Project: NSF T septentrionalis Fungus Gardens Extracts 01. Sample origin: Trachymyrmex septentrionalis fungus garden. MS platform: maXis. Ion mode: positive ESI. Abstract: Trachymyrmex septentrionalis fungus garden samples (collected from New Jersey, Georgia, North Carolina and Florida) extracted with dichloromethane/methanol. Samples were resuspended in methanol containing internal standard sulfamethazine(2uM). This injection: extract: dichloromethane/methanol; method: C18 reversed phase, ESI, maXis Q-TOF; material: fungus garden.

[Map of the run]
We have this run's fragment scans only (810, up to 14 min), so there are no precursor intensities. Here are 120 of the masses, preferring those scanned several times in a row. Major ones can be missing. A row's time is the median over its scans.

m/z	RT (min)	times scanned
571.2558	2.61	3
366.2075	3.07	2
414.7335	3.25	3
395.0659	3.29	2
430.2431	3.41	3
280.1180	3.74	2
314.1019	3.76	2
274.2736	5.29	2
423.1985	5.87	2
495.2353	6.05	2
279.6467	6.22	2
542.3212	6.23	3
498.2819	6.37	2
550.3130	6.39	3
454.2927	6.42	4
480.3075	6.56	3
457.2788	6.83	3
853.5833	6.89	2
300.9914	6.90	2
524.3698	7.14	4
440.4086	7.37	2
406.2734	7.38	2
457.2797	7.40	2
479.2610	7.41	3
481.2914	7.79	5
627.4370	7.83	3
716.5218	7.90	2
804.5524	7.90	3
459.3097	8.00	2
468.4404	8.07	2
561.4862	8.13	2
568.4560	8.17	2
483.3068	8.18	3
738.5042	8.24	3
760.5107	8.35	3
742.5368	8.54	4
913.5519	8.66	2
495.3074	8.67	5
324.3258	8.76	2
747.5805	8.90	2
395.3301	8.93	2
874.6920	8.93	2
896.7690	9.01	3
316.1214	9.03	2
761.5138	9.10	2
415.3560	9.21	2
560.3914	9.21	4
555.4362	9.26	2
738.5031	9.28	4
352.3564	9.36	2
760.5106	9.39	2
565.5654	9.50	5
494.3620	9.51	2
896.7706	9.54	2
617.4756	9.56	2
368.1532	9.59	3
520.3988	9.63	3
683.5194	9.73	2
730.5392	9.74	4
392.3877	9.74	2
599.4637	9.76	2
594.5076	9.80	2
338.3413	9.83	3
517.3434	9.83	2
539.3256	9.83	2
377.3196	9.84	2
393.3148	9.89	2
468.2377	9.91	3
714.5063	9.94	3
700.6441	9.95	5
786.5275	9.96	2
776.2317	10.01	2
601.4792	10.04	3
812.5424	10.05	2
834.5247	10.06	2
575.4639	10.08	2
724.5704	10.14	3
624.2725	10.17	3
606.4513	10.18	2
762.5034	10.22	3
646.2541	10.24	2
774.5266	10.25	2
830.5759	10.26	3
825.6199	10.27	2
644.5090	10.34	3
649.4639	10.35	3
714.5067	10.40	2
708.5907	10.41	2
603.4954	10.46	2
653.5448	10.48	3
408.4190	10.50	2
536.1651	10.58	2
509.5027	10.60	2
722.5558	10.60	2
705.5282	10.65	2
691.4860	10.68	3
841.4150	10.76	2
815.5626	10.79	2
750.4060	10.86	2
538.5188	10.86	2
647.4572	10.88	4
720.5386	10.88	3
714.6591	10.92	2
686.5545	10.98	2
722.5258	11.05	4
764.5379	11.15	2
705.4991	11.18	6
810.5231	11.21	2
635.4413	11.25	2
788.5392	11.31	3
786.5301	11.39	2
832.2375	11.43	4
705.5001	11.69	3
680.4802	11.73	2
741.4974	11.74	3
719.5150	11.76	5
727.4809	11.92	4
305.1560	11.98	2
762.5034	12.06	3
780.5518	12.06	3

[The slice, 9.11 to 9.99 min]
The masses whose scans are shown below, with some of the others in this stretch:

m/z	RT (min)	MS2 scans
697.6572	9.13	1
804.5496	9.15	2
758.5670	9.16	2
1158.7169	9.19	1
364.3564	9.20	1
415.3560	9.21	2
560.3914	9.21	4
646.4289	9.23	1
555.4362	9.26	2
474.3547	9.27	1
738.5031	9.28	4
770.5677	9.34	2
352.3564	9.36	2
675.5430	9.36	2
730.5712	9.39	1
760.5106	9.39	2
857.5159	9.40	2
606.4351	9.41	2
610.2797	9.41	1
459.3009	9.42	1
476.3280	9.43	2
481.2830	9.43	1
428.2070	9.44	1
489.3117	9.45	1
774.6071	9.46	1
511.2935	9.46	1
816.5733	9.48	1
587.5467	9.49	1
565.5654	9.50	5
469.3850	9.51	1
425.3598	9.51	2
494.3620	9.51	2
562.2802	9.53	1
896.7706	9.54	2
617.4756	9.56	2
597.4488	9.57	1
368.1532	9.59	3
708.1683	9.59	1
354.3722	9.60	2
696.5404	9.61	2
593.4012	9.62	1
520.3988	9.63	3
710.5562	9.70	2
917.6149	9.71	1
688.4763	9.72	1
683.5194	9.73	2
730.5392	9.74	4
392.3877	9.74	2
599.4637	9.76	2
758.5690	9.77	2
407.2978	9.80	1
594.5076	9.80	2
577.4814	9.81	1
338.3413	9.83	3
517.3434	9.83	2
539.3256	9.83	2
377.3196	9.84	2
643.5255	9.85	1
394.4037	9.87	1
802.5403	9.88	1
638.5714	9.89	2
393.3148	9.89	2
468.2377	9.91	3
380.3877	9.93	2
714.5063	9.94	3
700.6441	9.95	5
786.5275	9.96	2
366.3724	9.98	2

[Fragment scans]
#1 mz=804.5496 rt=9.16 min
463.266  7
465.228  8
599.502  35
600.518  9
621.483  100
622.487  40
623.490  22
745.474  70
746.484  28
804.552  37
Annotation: Tentatively the lipid PC 36:4 (C44H80NO8P, [M+Na]+).
Peak formulas, by exact mass:
m/z 745.474 C41H71NaO8P+ loss of C3H9N
m/z 746.484 C41H72NaO8P+•
m/z 804.552 C44H80NNaO8P+ precursor

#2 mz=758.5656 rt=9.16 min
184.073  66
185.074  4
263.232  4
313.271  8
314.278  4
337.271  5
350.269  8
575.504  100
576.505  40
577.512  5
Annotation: PC 34:2, C42H80NO8P, [M+H]+; phosphatidylcholine by its class-specific fragments. Only the total of carbons and double bonds is known.
Peak formulas, by exact mass:
m/z 184.073 C5H15NO4P+
m/z 350.269 C21H36NO3+
m/z 575.504 C37H67O4+

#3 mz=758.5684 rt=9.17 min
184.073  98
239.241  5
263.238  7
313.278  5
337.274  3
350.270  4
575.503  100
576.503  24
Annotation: phosphatidylcholine; PC 34:2; C42H80NO8P; [M+H]+. Sum composition; the individual chains are not resolved.
Peak formulas, by exact mass:
m/z 184.073 C5H15NO4P+
m/z 263.238 C18H31O+
m/z 350.270 C21H36NO3+
m/z 575.503 C37H67O4+

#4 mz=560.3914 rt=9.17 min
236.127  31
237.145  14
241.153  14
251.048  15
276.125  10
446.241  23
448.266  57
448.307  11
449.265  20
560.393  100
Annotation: Ion formula probably C31H55NNaO6+. A better scan would help confirm this.

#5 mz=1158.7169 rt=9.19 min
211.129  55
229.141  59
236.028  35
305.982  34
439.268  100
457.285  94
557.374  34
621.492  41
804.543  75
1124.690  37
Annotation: Ion formula probably C60H104NO20+. This ion alone may not settle the call.

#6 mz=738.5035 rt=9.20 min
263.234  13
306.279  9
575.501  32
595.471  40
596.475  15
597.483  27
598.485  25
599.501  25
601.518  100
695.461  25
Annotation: Ion formula probably C41H73NO8P+. A better scan would help confirm this.
Peak formulas, by exact mass:
m/z 306.279 C20H36NO+
m/z 575.501 C37H67O4+
m/z 598.485 C38H64NO4+
m/z 599.501 C39H67O4+
m/z 601.518 C39H69O4+
m/z 695.461 C39H68O8P+ loss of C2H5N

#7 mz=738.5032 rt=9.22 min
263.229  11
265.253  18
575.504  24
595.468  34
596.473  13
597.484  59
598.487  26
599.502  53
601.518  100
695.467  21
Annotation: Ion formula probably C41H73NO8P+. A better scan would help confirm this.
Peak formulas, by exact mass:
m/z 265.253 C18H33O+
m/z 575.504 C37H67O4+
m/z 595.468 C32H68O7P+
m/z 599.502 C39H67O4+
m/z 601.518 C39H69O4+
m/z 695.467 C39H68O8P+ loss of C2H5N

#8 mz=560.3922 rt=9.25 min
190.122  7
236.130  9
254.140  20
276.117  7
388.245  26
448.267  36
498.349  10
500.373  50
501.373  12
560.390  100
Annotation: Ion formula probably C31H55NNaO6+. A better scan would help confirm this.
Peak formulas, by exact mass:
m/z 190.122 C12H16NO+
m/z 388.245 C21H35NNaO4+
m/z 448.267 C23H39NNaO6+
m/z 560.390 C31H55NNaO6+ precursor

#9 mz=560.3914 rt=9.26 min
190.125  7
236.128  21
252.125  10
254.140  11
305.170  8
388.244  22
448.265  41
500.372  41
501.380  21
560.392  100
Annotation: Likely formula C31H55NO6 ([M+Na]+, ion C31H55NNaO6+).
Peak formulas, by exact mass:
m/z 236.128 C13H18NO3+
m/z 254.140 C13H20NO4+
m/z 388.244 C21H35NNaO4+
m/z 448.265 C23H39NNaO6+
m/z 560.392 C31H55NNaO6+ precursor

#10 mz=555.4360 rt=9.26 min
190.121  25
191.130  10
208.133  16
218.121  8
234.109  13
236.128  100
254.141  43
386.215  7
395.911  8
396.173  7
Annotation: Appears at about the same time as scan 9, and together they fit one molecule, C31H55NO6, as [M+Na]+ there and [M+NH4]+ here. That would make the ion C31H59N2O6+.
Peak formulas, by exact mass:
m/z 191.130 C12H17NO+•
m/z 208.133 C12H18NO2+
m/z 236.128 C13H18NO3+
m/z 254.141 C16H18N2O+•

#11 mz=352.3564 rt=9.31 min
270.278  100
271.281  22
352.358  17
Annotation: Likely formula C23H45NO ([M+H]+, ion C23H46NO+).
Candidates for C23H45NO [M+H]+, with the chance of each:
N-cyclohexylheptadecanamide, CCCCCCCCCCCCCCCCC(=O)NC1CCCCC1 (25%)
CCCCCCCCCCCCCCCC(=O)N(C)C1CCCCC1 (in silico) (4%)
none of these (71%)
Peak formulas, by exact mass:
m/z 270.278 C17H36NO+ loss of C6H10
m/z 352.358 C23H46NO+ precursor

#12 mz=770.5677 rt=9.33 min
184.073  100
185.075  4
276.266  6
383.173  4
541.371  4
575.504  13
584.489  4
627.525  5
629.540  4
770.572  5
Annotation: Ion formula probably C43H81NO8P+.
Peak formulas, by exact mass:
m/z 184.073 C5H15NO4P+
m/z 575.504 C37H67O4+
m/z 770.572 C43H81NO8P+ precursor

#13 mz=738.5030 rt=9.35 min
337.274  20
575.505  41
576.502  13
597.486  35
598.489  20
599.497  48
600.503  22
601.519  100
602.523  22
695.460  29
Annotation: Ion formula probably C39H74NNaO8P+.
Peak formulas, by exact mass:
m/z 337.274 C21H37O3+
m/z 575.505 C37H67O4+
m/z 695.460 C37H69NaO8P+ loss of C2H5N

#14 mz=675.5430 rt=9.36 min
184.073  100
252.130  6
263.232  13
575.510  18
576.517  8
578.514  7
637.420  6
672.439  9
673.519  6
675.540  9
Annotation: [M+H]+ of SM 32:1;O2, C37H75N2O6P (rule-based lipid annotation). Sum composition; the individual chains are not resolved.
Peak formulas, by exact mass:
m/z 184.073 C5H15NO4P+
m/z 263.232 C13H31N2O3+
m/z 675.540 C37H76N2O6P+ precursor

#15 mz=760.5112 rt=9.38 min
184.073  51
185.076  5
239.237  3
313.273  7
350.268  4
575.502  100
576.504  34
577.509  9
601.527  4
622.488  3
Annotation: Lipid: PS 34:2 (C40H74NO10P, [M+H]+).
Peak formulas, by exact mass:
m/z 313.273 C19H37O3+
m/z 350.268 C21H36NO3+
m/z 575.502 C37H67O4+

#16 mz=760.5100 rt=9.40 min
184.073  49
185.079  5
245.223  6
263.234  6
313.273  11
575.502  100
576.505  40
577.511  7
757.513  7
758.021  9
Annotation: Level 3: PS 34:2 | C40H74NO10P | [M+H]+.
Peak formulas, by exact mass:
m/z 313.273 C19H37O3+
m/z 575.502 C37H67O4+

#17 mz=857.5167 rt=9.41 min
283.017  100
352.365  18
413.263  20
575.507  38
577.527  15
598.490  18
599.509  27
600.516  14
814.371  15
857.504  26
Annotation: Ion formula probably C43H79NaO13P+. A better scan would help confirm this.

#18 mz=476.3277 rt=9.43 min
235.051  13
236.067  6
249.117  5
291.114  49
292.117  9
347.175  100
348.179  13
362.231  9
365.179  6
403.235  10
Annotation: Ion formula probably C30H42N3O2+. A better scan would help confirm this.
Peak formulas, by exact mass:
m/z 291.114 C18H15N2O2+
m/z 347.175 C22H23N2O2+

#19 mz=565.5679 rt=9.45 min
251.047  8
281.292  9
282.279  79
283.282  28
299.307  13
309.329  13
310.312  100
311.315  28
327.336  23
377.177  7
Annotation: Ion formula C36H73N2O2+; adduct and structure open. A better scan would help confirm this.

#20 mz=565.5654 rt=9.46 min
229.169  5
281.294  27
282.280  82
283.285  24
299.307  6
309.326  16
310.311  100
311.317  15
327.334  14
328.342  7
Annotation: [M+H]+ of C36H72N2O2; probably N-[2-(hexadecanoylamino)ethyl]octadecanamide, CCCCCCCCCCCCCCCCCC(=O)NCCNC(=O)CCCCCCCCCCCCCCC or a near isomer.
Peak formulas, by exact mass:
m/z 281.294 C18H37N2+
m/z 282.280 C18H36NO+
m/z 309.326 C20H41N2+
m/z 310.311 C20H40NO+

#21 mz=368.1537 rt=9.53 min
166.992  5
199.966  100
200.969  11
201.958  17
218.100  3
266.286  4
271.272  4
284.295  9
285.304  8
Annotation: Ion formula probably C19H30NS3+. Much of the strong signal is not assigned to this ion.

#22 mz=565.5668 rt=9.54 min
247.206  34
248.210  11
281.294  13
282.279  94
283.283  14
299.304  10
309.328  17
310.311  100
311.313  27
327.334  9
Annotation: Ion formula probably C36H73N2O2+.
Candidates for C36H72N2O2 [M+H]+, with the chance of each:
N-[2-(hexadecanoylamino)ethyl]octadecanamide, CCCCCCCCCCCCCCCCCC(=O)NCCNC(=O)CCCCCCCCCCCCCCC (18%)
N-[4-(hexadecanoylamino)butyl]hexadecanamide, CCCCCCCCCCCCCCCC(=O)NCCCCNC(=O)CCCCCCCCCCCCCCC (12%)
none of these (70%)
Peak formulas, by exact mass:
m/z 247.206 C17H27O+
m/z 281.294 C18H37N2+
m/z 282.279 C18H36NO+
m/z 309.328 C20H41N2+
m/z 310.311 C20H40NO+

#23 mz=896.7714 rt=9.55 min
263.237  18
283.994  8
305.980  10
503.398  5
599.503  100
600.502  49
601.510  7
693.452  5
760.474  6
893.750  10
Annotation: [M+NH4]+ of TG 54:6, C57H98O6 (rule-based lipid annotation).
Peak formulas, by exact mass:
m/z 263.237 C18H31O+
m/z 599.503 C39H67O4+

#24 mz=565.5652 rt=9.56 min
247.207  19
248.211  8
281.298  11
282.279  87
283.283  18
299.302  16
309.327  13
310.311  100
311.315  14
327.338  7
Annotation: [M+H]+ of C36H72N2O2; probably N-[2-(hexadecanoylamino)ethyl]octadecanamide, CCCCCCCCCCCCCCCCCC(=O)NCCNC(=O)CCCCCCCCCCCCCCC or a near isomer. A better scan would help confirm this.
Peak formulas, by exact mass:
m/z 247.207 C17H27O+
m/z 282.279 C18H36NO+
m/z 309.327 C20H41N2+
m/z 310.311 C20H40NO+
m/z 327.338 C20H43N2O+

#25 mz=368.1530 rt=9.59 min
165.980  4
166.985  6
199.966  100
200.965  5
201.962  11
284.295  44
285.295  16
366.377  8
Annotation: Ion formula probably C19H30NS3+. Much of the strong signal is not assigned to this ion.

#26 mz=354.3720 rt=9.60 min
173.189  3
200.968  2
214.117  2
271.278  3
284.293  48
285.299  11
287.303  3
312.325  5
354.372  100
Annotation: Likely formula C23H47NO ([M+H]+, ion C23H48NO+).
Candidates for C23H47NO [M+H]+, with the chance of each:
amylamine-C18:0, CCCCCCCCCCCCCCCCCC(=O)NCCCCC (14%)
N-pentan-3-yloctadecanamide, CCCCCCCCCCCCCCCCCC(=O)NC(CC)CC (7%)
N-(3-methylbutyl)octadecanamide, CCCCCCCCCCCCCCCCCC(=O)NCCC(C)C (3%)
none of these (76%)
Peak formulas, by exact mass:
m/z 173.189 C11H25O+
m/z 284.293 C18H38NO+ loss of C5H10
m/z 312.325 C20H42NO+ loss of C3H6
m/z 354.372 C23H48NO+ precursor

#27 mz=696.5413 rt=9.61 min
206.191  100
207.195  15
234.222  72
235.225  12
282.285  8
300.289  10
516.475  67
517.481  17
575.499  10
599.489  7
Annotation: Likely formula C40H73NO8 ([M+H]+, ion C40H74NO8+). A better scan would help confirm this.
Peak formulas, by exact mass:
m/z 234.222 C16H28N+
m/z 300.289 C18H38NO2+
m/z 599.489 C35H67O7+ loss of C5H7NO

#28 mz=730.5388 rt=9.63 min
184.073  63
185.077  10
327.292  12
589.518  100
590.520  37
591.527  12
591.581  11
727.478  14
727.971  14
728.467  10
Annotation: Ion formula C40H77NO8P+; adduct and structure open.
Peak formulas, by exact mass:
m/z 184.073 C5H15NO4P+
m/z 327.292 C23H37N+•
m/z 589.518 C38H69O4+

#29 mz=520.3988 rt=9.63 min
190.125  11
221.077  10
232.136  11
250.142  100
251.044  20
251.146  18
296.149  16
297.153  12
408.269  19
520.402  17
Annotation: Ion formula probably C31H54NO5+.

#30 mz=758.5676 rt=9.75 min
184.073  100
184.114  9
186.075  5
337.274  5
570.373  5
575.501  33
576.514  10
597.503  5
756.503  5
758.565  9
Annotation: PC 34:2, C42H80NO8P, [M+H]+; phosphatidylcholine by its class-specific fragments.
Peak formulas, by exact mass:
m/z 184.073 C5H15NO4P+
m/z 337.274 C21H37O3+
m/z 575.501 C37H67O4+
m/z 576.514 C40H66NO+
m/z 758.565 C42H81NO8P+ precursor

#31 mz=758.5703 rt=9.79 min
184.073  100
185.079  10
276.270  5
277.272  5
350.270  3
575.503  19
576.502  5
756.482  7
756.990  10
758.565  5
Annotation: [M+H]+ of PC 34:2, C42H80NO8P (rule-based lipid annotation).
Peak formulas, by exact mass:
m/z 184.073 C5H15NO4P+
m/z 575.503 C37H67O4+
m/z 758.565 C42H81NO8P+ precursor

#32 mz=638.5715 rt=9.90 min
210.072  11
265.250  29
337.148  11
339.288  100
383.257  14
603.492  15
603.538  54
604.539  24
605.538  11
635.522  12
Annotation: Lipid: DG 18:1_18:1 (C39H72O5, [M+NH4]+). Double-bond positions are not determined.
Peak formulas, by exact mass:
m/z 339.288 C21H39O3+
m/z 605.538 C38H71NO4+•

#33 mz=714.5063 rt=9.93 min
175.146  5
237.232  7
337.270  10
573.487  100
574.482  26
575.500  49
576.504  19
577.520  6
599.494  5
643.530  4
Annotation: Fragments are those of a phosphatidylethanolamine. Mass fits PE 34:3, C39H72NO8P, as [M+H]+.
Peak formulas, by exact mass:
m/z 573.487 C37H65O4+
m/z 574.482 C36H64NO4+
m/z 575.500 C37H67O4+
m/z 577.520 C37H69O4+

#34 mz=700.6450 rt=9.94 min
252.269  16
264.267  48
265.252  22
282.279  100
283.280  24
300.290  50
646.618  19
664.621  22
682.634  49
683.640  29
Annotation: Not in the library, but it fragments like Cer 42:1;O3 offset by +34.0055 = +H2O2. So [M+H]+ of C42H85NO6. The scaffold is a hypothesis.
Peak formulas, by exact mass:
m/z 252.269 C17H34N+
m/z 264.267 C18H34N+
m/z 265.252 C18H33O+
m/z 282.279 C18H36NO+
m/z 300.290 C18H38NO2+
m/z 664.621 C42H82NO4+ loss of 2 H2O
m/z 682.634 C42H84NO5+ loss of H2O

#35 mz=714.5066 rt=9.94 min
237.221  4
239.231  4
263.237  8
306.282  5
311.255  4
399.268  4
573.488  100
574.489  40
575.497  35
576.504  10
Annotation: Fragments are those of a phosphatidylethanolamine. Mass fits PE 34:3, C39H72NO8P, as [M+H]+.
Peak formulas, by exact mass:
m/z 237.221 C16H29O+
m/z 263.237 C18H31O+
m/z 573.488 C37H65O4+

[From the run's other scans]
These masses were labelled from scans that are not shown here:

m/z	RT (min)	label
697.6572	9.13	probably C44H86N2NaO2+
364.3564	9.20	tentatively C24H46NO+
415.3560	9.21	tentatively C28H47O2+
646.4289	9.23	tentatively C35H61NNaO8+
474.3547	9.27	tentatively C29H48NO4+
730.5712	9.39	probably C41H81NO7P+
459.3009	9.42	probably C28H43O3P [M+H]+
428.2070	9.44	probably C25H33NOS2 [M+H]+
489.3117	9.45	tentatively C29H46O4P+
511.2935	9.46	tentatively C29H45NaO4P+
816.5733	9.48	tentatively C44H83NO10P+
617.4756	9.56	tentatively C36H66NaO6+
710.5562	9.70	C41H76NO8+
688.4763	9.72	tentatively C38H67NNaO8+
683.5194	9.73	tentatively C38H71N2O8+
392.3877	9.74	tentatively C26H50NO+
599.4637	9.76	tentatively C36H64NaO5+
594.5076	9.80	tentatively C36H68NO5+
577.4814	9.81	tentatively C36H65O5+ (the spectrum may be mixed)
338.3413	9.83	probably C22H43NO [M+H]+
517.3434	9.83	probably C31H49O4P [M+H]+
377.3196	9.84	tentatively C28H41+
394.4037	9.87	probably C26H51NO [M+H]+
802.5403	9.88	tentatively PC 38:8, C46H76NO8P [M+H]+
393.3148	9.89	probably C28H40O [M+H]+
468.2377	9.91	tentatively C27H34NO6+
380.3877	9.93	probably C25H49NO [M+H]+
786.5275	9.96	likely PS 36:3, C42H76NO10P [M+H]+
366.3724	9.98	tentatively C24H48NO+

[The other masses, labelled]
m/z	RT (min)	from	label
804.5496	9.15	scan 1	tentatively PC 36:4, C44H80NO8P [M+Na]+
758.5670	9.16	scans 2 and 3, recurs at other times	PC 34:2, C42H80NO8P [M+H]+ (perhaps background, or a peak's tail)
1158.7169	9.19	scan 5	tentatively C60H104NO20+
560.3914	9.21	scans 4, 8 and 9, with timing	probably [M+Na]+ of the molecule that gives 555.4362 (C31H55NO6)
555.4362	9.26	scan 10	probably C31H55NO6 [M+NH4]+
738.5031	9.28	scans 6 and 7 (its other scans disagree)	tentatively C41H73NO8P+
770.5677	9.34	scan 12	tentatively C43H81NO8P+
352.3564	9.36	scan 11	probably C23H45NO [M+H]+
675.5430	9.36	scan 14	SM 32:1;O2, C37H75N2O6P [M+H]+
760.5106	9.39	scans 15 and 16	PS 34:2, C40H74NO10P [M+H]+
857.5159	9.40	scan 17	tentatively C43H79NaO13P+
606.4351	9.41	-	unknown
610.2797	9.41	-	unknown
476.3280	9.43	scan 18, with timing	tentatively C30H42N3O2+, though it may just be [M+NH4]+ of the molecule that gives 459.3009 (C28H43O3P)
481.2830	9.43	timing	probably [M+Na]+ of the molecule that gives 459.3009 (C28H43O3P)
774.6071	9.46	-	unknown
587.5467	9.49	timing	probably [M+Na]+ of the molecule that gives 565.5654 (likely N-[2-(hexadecanoylamino)ethyl]octadecanamide or an isomer), usually a lab contaminant
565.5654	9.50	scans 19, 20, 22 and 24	likely N-[2-(hexadecanoylamino)ethyl]octadecanamide or an isomer, C36H72N2O2 [M+H]+, usually a lab contaminant
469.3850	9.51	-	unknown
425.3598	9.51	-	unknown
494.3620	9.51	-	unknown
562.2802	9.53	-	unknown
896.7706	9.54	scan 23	TG 54:6, C57H98O6 [M+NH4]+
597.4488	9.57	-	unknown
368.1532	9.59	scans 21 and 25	tentatively C19H30NS3+ (the spectrum may be mixed)
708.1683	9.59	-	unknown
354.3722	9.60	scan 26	probably C23H47NO [M+H]+
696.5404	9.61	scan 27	probably C40H73NO8 [M+H]+
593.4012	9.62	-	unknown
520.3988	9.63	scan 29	tentatively C31H54NO5+
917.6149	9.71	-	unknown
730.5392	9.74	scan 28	C40H77NO8P+
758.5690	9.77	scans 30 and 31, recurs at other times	PC 34:2, C42H80NO8P [M+H]+ (perhaps background, or a peak's tail)
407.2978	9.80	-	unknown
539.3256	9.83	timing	probably [M+Na]+ of the molecule that gives 517.3434 (C31H49O4P)
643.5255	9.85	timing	probably [M+Na]+ of the molecule that gives 638.5714 (DG 18:1_18:1)
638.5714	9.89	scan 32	DG 18:1_18:1, C39H72O5 [M+NH4]+
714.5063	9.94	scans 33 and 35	PE 34:3, C39H72NO8P [M+H]+
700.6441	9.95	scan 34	probably C42H85NO6 [M+H]+

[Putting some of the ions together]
- At 9.26 min, 2 masses probably come from one molecule, C31H55NO6: 555.4362 [M+NH4]+ and 560.3914 [M+Na]+.
- At 9.42 min, 2 masses probably come from one molecule, C28H43O3P: 459.3009 [M+H]+ and 481.2830 [M+Na]+.
- At 9.50 min, 2 masses probably come from one molecule, likely N-[2-(hexadecanoylamino)ethyl]octadecanamide or an isomer (C36H72N2O2), usually a lab contaminant: 565.5654 [M+H]+ and 587.5467 [M+Na]+.
- At 9.83 min, 2 masses probably come from one molecule, C31H49O4P: 517.3434 [M+H]+ and 539.3256 [M+Na]+.
- At 9.89 min, 2 masses probably come from one molecule, DG 18:1_18:1 (C39H72O5): 638.5714 [M+NH4]+ and 643.5255 [M+Na]+.